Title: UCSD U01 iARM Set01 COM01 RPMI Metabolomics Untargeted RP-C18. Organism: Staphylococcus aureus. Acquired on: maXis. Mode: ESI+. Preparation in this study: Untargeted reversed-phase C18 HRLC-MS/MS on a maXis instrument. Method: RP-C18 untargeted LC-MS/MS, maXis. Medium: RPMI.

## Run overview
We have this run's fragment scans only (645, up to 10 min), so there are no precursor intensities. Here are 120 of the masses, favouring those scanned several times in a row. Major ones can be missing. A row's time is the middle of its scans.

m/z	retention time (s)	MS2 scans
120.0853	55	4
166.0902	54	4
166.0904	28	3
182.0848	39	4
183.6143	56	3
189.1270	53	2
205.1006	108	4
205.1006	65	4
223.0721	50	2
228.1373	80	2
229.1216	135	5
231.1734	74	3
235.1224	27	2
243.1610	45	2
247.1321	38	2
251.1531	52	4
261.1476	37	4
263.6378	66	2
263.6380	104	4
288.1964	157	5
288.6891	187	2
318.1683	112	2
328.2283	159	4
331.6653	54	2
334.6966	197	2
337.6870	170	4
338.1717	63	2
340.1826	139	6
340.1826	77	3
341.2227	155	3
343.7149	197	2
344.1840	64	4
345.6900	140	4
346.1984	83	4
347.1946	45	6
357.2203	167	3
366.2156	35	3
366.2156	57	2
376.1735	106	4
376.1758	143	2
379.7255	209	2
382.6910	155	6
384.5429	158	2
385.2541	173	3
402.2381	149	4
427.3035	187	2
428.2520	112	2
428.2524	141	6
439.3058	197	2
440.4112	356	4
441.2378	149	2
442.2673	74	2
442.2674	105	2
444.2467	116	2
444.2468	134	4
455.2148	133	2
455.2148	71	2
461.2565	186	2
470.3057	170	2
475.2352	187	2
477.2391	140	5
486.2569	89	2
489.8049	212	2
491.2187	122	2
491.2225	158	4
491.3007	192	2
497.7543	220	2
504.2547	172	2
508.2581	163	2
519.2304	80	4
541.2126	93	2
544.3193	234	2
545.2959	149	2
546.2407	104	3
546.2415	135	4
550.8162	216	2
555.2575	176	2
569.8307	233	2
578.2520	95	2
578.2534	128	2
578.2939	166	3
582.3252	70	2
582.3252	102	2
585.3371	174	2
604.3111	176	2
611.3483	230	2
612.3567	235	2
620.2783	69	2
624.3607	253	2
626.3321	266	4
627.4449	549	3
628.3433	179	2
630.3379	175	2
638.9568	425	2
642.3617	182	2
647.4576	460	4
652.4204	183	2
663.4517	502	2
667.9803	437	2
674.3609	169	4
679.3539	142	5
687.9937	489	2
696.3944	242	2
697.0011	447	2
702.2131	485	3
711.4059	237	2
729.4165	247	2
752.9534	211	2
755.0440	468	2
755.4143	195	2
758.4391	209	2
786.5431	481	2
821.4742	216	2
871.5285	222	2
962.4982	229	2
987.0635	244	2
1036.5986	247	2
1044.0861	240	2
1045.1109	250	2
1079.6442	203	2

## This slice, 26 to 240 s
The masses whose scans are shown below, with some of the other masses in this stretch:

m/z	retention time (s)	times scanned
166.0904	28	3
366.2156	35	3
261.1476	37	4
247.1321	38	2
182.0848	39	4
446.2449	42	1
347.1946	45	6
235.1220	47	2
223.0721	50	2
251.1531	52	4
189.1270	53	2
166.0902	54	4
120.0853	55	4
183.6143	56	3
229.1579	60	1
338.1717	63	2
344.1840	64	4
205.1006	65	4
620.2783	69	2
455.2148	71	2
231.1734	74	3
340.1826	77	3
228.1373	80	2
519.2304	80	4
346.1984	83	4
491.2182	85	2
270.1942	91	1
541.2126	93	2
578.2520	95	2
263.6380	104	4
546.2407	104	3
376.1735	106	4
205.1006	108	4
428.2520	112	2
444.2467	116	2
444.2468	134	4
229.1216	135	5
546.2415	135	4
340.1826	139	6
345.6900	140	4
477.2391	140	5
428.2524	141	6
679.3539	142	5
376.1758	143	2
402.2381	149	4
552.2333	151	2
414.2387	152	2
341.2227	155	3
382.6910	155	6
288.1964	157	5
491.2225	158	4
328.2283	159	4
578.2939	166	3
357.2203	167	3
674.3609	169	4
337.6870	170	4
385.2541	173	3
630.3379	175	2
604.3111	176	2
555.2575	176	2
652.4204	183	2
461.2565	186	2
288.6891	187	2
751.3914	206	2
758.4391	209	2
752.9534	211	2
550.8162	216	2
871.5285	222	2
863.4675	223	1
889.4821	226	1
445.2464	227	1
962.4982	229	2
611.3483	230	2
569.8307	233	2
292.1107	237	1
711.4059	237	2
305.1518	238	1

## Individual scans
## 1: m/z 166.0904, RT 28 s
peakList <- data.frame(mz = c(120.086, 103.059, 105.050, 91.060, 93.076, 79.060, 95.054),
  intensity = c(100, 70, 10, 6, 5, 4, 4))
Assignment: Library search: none. Ranked ion formulas (unconfirmed): C6H16NO2S+, score 0.64. The first would be C6H15NO2S as [M+H]+. Assuming C6H16NO2S+: assigned ions: 120.086 C5H14NS+, 103.059 C5H11S+. Losses from the precursor: CH2O2 to 120.086.

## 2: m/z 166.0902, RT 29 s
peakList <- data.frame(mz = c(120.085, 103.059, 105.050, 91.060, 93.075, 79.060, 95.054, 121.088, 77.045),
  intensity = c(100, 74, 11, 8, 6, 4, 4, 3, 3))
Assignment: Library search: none. Ranked ion formulas (unconfirmed): C6H16NO2S+, score 0.68. The first would be C6H15NO2S as [M+H]+. Assuming C6H16NO2S+: fragments: 120.085 C5H14NS+, 103.059 C5H11S+. Losses from the precursor: CH2O2 to 120.085.

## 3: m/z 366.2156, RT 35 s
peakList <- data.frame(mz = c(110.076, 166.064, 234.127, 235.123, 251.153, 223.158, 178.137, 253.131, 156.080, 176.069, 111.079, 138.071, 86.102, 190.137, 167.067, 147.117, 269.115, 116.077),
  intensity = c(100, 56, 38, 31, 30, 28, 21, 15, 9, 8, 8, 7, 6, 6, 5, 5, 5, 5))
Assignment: Ion C17H28N5O4+, likely [M+H]+ of C17H27N5O4; structure open. A better scan would help confirm this.
Peaks:
- 251.153 C12H19N4O2+
- 235.123 C16H15N2+
- 166.064 C12H8N+
- 156.080 C11H10N+
- 147.117 C11H15+
Structure candidates for C17H27N5O4 [M+H]+, most likely first:
- 42% CC(C)CC(N)C(=O)NC(Cc1cnc[nH]1)C(=O)N1CCCC1C(=O)O
- 10% CCC(C)C(N)C(=O)NC(Cc1cnc[nH]1)C(=O)N1CCCC1C(=O)O
- 48% none of these

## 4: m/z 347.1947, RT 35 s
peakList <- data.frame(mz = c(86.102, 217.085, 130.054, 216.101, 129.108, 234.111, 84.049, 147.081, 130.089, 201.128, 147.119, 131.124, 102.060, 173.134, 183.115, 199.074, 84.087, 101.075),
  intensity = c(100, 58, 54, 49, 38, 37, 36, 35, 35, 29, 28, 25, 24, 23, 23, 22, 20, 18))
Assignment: Ion C14H27N4O6+, likely [M+H]+ of C14H26N4O6; structure open.

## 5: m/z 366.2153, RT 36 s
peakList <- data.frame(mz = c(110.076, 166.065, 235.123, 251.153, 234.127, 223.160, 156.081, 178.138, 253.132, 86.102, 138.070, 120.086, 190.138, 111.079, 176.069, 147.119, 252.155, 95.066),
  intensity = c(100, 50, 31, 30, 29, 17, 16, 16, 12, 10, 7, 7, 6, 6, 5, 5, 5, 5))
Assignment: Ion C17H28N5O4+, likely [M+H]+ of C17H27N5O4; structure open. A better scan would help confirm this.
Peaks:
- 251.153 C12H19N4O2+
- 235.123 C16H15N2+
- 166.065 C12H8N+
- 156.081 C11H10N+
- 147.119 C11H15+
Structure candidates for C17H27N5O4 [M+H]+, most likely first:
- 38% CC(C)CC(N)C(=O)NC(Cc1cnc[nH]1)C(=O)N1CCCC1C(=O)O
- 9% CCC(C)C(N)C(=O)NC(Cc1cnc[nH]1)C(=O)N1CCCC1C(=O)O
- 53% none of these

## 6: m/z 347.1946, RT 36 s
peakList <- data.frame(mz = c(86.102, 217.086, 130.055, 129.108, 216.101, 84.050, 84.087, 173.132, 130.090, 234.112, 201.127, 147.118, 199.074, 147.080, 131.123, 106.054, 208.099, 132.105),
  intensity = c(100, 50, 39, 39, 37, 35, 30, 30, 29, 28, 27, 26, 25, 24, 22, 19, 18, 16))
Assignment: Best ion formula, uncertain: C14H27N4O6+. A better scan would help confirm this. Some main peaks are unassigned, so the spectrum may be mixed.

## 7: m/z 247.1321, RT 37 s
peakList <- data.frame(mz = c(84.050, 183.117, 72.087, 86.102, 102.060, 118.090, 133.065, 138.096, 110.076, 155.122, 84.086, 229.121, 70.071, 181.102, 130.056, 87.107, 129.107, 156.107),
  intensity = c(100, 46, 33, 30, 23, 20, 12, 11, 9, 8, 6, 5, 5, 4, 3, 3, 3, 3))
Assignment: Best ion formula, uncertain: C15H19O3+. This spectrum alone may not be enough to confirm it. Some main peaks are unassigned, so the spectrum may be mixed.

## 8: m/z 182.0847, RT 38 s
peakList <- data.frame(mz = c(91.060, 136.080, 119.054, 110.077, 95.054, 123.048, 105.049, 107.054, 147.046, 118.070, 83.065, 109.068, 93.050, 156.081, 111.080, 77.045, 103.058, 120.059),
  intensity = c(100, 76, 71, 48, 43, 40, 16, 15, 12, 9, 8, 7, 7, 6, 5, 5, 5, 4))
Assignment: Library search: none. No confident formula. Losses from the precursor: H2O + NH3 to 147.046, CH2O2 to 136.080.

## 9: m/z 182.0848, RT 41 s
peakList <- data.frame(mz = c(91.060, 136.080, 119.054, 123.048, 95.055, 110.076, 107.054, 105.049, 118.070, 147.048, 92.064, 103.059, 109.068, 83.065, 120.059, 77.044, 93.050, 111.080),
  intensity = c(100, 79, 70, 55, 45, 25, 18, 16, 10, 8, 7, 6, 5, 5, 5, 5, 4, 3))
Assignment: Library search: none. No confident formula. Losses from the precursor: CH2O2 to 136.080, C2H5NO2 to 107.054.

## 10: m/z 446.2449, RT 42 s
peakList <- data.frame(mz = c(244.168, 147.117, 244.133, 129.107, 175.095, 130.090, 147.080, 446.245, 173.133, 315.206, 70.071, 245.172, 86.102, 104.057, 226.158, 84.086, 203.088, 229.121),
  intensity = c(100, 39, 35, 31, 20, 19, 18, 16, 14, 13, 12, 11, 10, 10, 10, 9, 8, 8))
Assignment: Ion C19H36N5O5S+, likely [M+H]+ of C19H35N5O5S; structure open. Class: Polypeptides. A better scan would help confirm this.
Peaks:
- 446.245 C19H36N5O5S+ precursor
- 244.133 C15H18NO2+
- 226.158 C16H20N+
- 173.133 C13H17+
- 147.117 C11H15+
- 147.080 C10H11O+
Structure candidates for C19H35N5O5S [M+H]+, most likely first:
- 17% CSCCC(N)C(=O)NC(C)C(=O)N1CCCC1C(=O)NC(CCCCN)C(=O)O (in silico)
- 83% none of these

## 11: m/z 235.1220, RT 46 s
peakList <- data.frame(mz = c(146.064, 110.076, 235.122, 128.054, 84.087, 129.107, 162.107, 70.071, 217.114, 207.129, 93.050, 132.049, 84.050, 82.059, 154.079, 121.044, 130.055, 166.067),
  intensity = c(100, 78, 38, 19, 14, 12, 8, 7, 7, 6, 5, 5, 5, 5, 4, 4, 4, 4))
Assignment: Best ion formula, uncertain: C11H15N4O2+. This spectrum alone may not be enough to confirm it. Some main peaks are unassigned, so the spectrum may be mixed.

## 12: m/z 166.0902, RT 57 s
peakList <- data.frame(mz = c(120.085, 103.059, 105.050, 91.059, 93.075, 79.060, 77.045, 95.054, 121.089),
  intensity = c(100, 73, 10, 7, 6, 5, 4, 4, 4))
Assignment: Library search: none. Ranked ion formulas (unconfirmed): C6H16NO2S+, score 0.77. The first would be C6H15NO2S as [M+H]+. Assuming C6H16NO2S+: assigned ions: 120.085 C5H14NS+, 103.059 C5H11S+, 91.059 C4H11S+. Losses from the precursor: CH2O2 to 120.085.

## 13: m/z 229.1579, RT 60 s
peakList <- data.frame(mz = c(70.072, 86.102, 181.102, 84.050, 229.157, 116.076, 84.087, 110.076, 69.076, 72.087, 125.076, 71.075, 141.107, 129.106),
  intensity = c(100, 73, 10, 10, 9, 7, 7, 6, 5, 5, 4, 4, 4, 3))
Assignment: Best ion formula, uncertain: C11H21N2O3+. This spectrum alone may not be enough to confirm it. Some main peaks are unassigned, so the spectrum may be mixed.

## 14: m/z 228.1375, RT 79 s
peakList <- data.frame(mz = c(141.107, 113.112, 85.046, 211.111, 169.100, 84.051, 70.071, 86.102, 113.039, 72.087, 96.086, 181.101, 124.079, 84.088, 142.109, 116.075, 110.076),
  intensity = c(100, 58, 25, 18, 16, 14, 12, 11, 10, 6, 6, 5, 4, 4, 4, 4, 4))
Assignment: Best ion formula, uncertain: C10H18N3O3+. This spectrum alone may not be enough to confirm it. Some main peaks are unassigned, so the spectrum may be mixed.

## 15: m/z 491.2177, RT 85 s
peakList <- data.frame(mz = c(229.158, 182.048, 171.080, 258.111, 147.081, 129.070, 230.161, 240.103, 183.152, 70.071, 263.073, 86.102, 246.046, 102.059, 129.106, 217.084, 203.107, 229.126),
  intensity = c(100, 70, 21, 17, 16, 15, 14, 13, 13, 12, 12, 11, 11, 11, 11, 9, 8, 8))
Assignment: Best ion formula, uncertain: C21H32N4NaO8+. Another ion of the same compound would help confirm this.
Peaks:
- 240.103 C15H14NO2+
- 229.126 C7H18N4NaO3+
- 147.081 C10H11O+
- 129.070 C10H9+

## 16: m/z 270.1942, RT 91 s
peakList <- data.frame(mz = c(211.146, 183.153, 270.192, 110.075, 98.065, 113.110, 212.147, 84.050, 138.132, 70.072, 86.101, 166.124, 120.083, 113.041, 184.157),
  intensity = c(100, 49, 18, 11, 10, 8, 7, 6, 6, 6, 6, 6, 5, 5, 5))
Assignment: Ion C12H24N5O2+, likely [M+H]+ of C12H23N5O2; structure open. Class: Carboxylic acids and derivatives. A better scan would help confirm this.
Peaks:
- 270.192 C12H24N5O2+ precursor
- 211.146 C11H19N2O2+ (loss of CH5N3)
- 166.124 C10H16NO+
Structure candidates for C12H23N5O2 [M+H]+, most likely first:
- 29% cyclo(L-Leu-Arg), CC(C)CC1NC(=O)C(CCCNC(=N)N)NC1=O
- 6% CCC(C)C1NC(=O)C(CCCNC(=N)N)NC1=O (in silico)
- 65% none of these

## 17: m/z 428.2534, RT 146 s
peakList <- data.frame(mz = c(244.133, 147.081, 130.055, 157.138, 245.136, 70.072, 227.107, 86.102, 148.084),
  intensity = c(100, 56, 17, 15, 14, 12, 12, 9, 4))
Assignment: Best ion formula, uncertain: C19H34N5O6+.
Peaks:
- 227.107 C15H15O2+
- 147.081 C10H11O+
Structure candidates for C19H33N5O6 [M+H]+, most likely first:
- 9% CCC(C)C(NC(=O)C(C)N)C(=O)N1CCCC1C(=O)NC(CCC(N)=O)C(=O)O (in silico)
- 4% CC(C)CC(NC(=O)C(C)N)C(=O)N1CCCC1C(=O)NC(CCC(N)=O)C(=O)O (in silico)
- 87% none of these

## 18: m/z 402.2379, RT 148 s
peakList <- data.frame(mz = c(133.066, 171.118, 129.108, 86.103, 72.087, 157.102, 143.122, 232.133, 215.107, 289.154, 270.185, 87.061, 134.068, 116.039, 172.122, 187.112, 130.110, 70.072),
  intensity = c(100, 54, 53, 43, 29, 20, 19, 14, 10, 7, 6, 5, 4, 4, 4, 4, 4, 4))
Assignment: Best ion formula, uncertain: C17H32N5O6+. This spectrum alone may not be enough to confirm it.
Peaks:
- 232.133 C14H18NO2+
- 215.107 C14H15O2+
- 171.118 C13H15+
- 157.102 C12H13+
- 133.066 C9H9O+

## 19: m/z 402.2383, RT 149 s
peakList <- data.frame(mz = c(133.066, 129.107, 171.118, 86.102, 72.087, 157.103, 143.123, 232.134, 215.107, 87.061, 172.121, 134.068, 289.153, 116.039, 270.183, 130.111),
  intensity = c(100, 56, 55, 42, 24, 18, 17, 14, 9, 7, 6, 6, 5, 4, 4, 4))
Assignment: Best ion formula, uncertain: C17H32N5O6+. This spectrum alone may not be enough to confirm it.
Peaks:
- 270.183 C13H24N3O3+
- 232.134 C14H18NO2+
- 215.107 C14H15O2+
- 171.118 C13H15+
- 157.103 C12H13+
- 133.066 C9H9O+

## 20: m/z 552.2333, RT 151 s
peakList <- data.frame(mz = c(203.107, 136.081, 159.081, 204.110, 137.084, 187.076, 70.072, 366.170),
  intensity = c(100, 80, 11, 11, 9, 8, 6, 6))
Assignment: Ion C24H34N5O10+, likely [M+H]+ of C24H33N5O10; structure open. Class: Polypeptides. A better scan would help confirm this.
Peaks:
- 203.107 C13H15O2+
- 187.076 C12H11O2+
- 159.081 C11H11O+
Structure candidates for C24H33N5O10 [M+H]+, most likely first:
- 49% CC(NC(=O)C(N)CC(=O)O)C(=O)NC(Cc1ccc(O)cc1)C(=O)N1CCCC1C(=O)NC(CO)C(=O)O
- 51% none of these

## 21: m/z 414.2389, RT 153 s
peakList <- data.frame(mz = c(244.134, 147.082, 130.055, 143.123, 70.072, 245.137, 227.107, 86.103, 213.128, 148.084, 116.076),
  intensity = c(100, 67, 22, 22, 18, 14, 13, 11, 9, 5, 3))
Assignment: Ion C18H32N5O6+, likely [M+H]+ of C18H31N5O6; structure open. Class: Polypeptides. A better scan would help confirm this.
Peaks:
- 244.134 C15H18NO2+
- 227.107 C15H15O2+
- 213.128 C15H17O+
- 147.082 C10H11O+
Structure candidates for C18H31N5O6 [M+H]+, most likely first:
- 9% CCC(C)C(NC(=O)CN)C(=O)N1CCCC1C(=O)NC(CCC(N)=O)C(=O)O (in silico)
- 4% CC(C)CC(NC(=O)CN)C(=O)N1CCCC1C(=O)NC(CCC(N)=O)C(=O)O (in silico)
- 87% none of these

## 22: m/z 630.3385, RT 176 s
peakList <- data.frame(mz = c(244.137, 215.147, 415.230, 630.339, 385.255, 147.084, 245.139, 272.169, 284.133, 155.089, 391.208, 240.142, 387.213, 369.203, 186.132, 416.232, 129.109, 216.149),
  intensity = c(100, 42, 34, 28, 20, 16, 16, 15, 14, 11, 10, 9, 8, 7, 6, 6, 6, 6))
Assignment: Best ion formula, uncertain: C27H46N7O10+. The selected precursor is its M+2 isotope peak.

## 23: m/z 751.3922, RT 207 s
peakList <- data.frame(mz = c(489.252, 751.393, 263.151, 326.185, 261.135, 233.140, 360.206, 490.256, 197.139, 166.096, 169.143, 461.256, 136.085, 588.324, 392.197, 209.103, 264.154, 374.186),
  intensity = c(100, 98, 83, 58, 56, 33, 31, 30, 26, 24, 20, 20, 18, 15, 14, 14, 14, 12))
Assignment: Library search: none. Ranked ion formulas (unconfirmed): C40H55N4O10+, score 0.11.

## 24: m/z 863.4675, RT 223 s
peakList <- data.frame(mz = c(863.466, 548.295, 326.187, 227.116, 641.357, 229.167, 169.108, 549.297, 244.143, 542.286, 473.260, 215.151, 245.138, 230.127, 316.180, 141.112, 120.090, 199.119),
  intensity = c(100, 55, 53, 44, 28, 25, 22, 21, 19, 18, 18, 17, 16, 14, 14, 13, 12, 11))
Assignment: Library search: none. No confident formula.

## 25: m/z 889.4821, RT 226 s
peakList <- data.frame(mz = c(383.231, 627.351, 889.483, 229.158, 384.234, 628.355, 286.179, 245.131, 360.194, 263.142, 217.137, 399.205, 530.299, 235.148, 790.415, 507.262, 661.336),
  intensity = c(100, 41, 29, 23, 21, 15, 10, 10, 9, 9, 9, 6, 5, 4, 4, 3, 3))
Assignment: Tentatively CCC(C)C(NC(=O)C1CCCN1C(=O)CNC(=O)C1CCCN1C(=O)C(Cc1ccccc1)NC(=O)C1CCCN1C(=O)C(Cc1ccc(O)cc1)NC(=O)C(N)C(C)C)C(=O)O or a related isomer (C46H64N8O10, [M+H]+). Class: Carboxylic acids and derivatives.
Peaks:
- 889.483 C46H65N8O10+ precursor
- 229.158 C16H21O+
Structure candidates for C46H64N8O10 [M+H]+, most likely first:
- 38% CCC(C)C(NC(=O)C1CCCN1C(=O)CNC(=O)C1CCCN1C(=O)C(Cc1ccccc1)NC(=O)C1CCCN1C(=O)C(Cc1ccc(O)cc1)NC(=O)C(N)C(C)C)C(=O)O
- 62% none of these

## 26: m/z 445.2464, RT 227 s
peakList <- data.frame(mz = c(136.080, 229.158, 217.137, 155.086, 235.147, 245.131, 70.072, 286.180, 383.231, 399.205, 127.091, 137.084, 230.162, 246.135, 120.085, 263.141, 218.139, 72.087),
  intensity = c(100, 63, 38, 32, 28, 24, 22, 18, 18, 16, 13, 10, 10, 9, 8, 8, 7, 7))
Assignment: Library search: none. No confident formula. Losses from the precursor: C2H6O to 399.205.

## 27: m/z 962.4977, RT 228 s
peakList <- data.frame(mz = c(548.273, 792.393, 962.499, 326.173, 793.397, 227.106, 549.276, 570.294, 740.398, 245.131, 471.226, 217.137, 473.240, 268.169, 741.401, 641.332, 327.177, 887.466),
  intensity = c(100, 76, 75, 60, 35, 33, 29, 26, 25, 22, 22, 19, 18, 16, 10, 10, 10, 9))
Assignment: Ion C48H68N9O12+, likely [M+H]+ of C48H67N9O12; structure open. Class: Carboxylic acids and derivatives.
Peaks:
- 962.499 C48H68N9O12+ precursor
- 887.466 C46H63N8O10+ (loss of C2H5NO2)
- 268.169 C18H22NO+
Structure candidates for C48H67N9O12 [M+H]+, most likely first:
- 14% CC(NC(=O)C(N)C(C)C)C(=O)N1CCCC1C(=O)NC(Cc1ccccc1)C(=O)N1CCCC1C(=O)NC(CCC(=O)O)C(=O)NC(C(=O)NC(Cc1ccccc1)C(=O)NCC(=O)O)C(C)C (in silico)
- 86% none of these

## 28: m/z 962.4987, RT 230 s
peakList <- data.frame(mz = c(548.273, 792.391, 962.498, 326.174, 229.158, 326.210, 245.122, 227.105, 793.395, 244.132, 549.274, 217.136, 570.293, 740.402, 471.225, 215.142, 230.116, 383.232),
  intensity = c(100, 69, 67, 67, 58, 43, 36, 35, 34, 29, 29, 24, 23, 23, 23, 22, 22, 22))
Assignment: Ion C48H68N9O12+, likely [M+H]+ of C48H67N9O12; structure open. A better scan would help confirm this.
Peaks:
- 962.498 C48H68N9O12+ precursor
- 229.158 C16H21O+
- 217.136 C13H17N2O+
- 215.142 C15H19O+
Structure candidates for C48H67N9O12 [M+H]+, most likely first:
- 12% CC(NC(=O)C(N)C(C)C)C(=O)N1CCCC1C(=O)NC(Cc1ccccc1)C(=O)N1CCCC1C(=O)NC(CCC(=O)O)C(=O)NC(C(=O)NC(Cc1ccccc1)C(=O)NCC(=O)O)C(C)C (in silico)
- 88% none of these

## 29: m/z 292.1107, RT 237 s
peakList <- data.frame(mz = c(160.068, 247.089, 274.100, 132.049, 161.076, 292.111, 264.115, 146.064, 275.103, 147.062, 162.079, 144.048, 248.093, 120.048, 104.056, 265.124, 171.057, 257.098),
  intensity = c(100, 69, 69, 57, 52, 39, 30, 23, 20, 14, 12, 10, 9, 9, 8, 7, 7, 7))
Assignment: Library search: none. Ranked ion formulas (unconfirmed): C14H18N3O2S+, score 0.12. Losses from the precursor: H2O to 274.100, CO to 264.115, CH3NO to 247.089, C5H8O4 to 160.068.

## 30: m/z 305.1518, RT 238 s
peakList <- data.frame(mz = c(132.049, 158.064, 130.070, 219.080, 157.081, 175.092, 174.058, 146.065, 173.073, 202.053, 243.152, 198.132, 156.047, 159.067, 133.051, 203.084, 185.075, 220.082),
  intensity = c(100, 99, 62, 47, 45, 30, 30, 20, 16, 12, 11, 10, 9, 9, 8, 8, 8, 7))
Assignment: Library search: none. Ranked ion formulas (unconfirmed): C13H25N2O4S+, score 0.28.

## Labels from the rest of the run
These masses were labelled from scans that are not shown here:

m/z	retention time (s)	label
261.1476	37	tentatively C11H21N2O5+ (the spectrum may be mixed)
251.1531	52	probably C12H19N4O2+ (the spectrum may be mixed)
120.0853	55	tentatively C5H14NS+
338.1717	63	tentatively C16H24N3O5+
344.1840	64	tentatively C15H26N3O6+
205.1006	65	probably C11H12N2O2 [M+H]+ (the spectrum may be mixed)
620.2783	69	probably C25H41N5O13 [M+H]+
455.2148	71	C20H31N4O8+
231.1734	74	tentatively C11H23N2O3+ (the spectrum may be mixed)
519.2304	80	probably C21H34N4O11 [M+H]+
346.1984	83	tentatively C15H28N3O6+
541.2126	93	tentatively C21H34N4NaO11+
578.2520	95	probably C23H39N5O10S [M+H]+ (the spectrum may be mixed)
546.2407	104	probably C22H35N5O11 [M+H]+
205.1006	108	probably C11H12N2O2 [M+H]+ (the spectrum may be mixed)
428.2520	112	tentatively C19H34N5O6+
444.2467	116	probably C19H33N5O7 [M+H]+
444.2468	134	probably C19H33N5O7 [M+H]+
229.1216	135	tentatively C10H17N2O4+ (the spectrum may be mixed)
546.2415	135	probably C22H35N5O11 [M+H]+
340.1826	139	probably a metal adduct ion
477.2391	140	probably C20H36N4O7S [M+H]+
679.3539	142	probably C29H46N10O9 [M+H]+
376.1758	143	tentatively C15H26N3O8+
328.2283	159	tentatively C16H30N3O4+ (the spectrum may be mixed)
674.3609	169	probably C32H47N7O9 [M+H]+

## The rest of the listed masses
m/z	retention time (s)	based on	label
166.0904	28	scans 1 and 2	unassigned
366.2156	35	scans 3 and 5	probably C17H27N5O4 [M+H]+
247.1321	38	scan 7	tentatively C15H19O3+ (the spectrum may be mixed)
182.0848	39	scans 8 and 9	unassigned
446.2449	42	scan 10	probably C19H35N5O5S [M+H]+
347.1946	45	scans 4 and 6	probably C14H26N4O6 [M+H]+
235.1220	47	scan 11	tentatively C11H15N4O2+ (the spectrum may be mixed)
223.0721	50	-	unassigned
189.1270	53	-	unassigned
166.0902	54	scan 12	unassigned
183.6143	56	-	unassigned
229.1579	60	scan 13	tentatively C11H21N2O3+ (the spectrum may be mixed)
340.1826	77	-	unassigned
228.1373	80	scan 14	tentatively C10H18N3O3+ (the spectrum may be mixed)
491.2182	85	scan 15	tentatively C21H32N4NaO8+
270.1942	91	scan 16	probably C12H23N5O2 [M+H]+
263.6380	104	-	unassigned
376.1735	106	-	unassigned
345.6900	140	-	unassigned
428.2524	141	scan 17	tentatively C19H34N5O6+
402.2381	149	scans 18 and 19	tentatively C17H32N5O6+
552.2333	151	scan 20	probably C24H33N5O10 [M+H]+
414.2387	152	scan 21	probably C18H31N5O6 [M+H]+
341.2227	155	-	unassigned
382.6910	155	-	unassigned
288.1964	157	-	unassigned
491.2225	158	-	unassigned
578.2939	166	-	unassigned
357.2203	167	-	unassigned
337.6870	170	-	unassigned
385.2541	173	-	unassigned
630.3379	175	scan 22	perhaps an isotope peak of C27H46N7O10+
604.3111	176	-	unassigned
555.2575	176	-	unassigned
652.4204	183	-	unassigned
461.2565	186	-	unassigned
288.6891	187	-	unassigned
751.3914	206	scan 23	unassigned
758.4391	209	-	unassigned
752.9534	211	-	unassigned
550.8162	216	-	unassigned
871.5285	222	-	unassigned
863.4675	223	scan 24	unassigned
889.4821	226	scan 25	tentatively CCC(C)C(NC(=O)C1CCCN1C(=O)CNC(=O)C1CCCN1C(=O)C(Cc1ccccc1)NC(=O)C1CCCN1C(=O)C(Cc1ccc(O)cc1)NC(=O)C(N)C(C)C)C(=O)O or an isomer, C46H64N8O10 [M+H]+
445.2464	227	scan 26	unassigned
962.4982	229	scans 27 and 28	probably C48H67N9O12 [M+H]+
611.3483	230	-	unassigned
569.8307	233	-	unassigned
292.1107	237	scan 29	unassigned
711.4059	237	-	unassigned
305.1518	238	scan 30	unassigned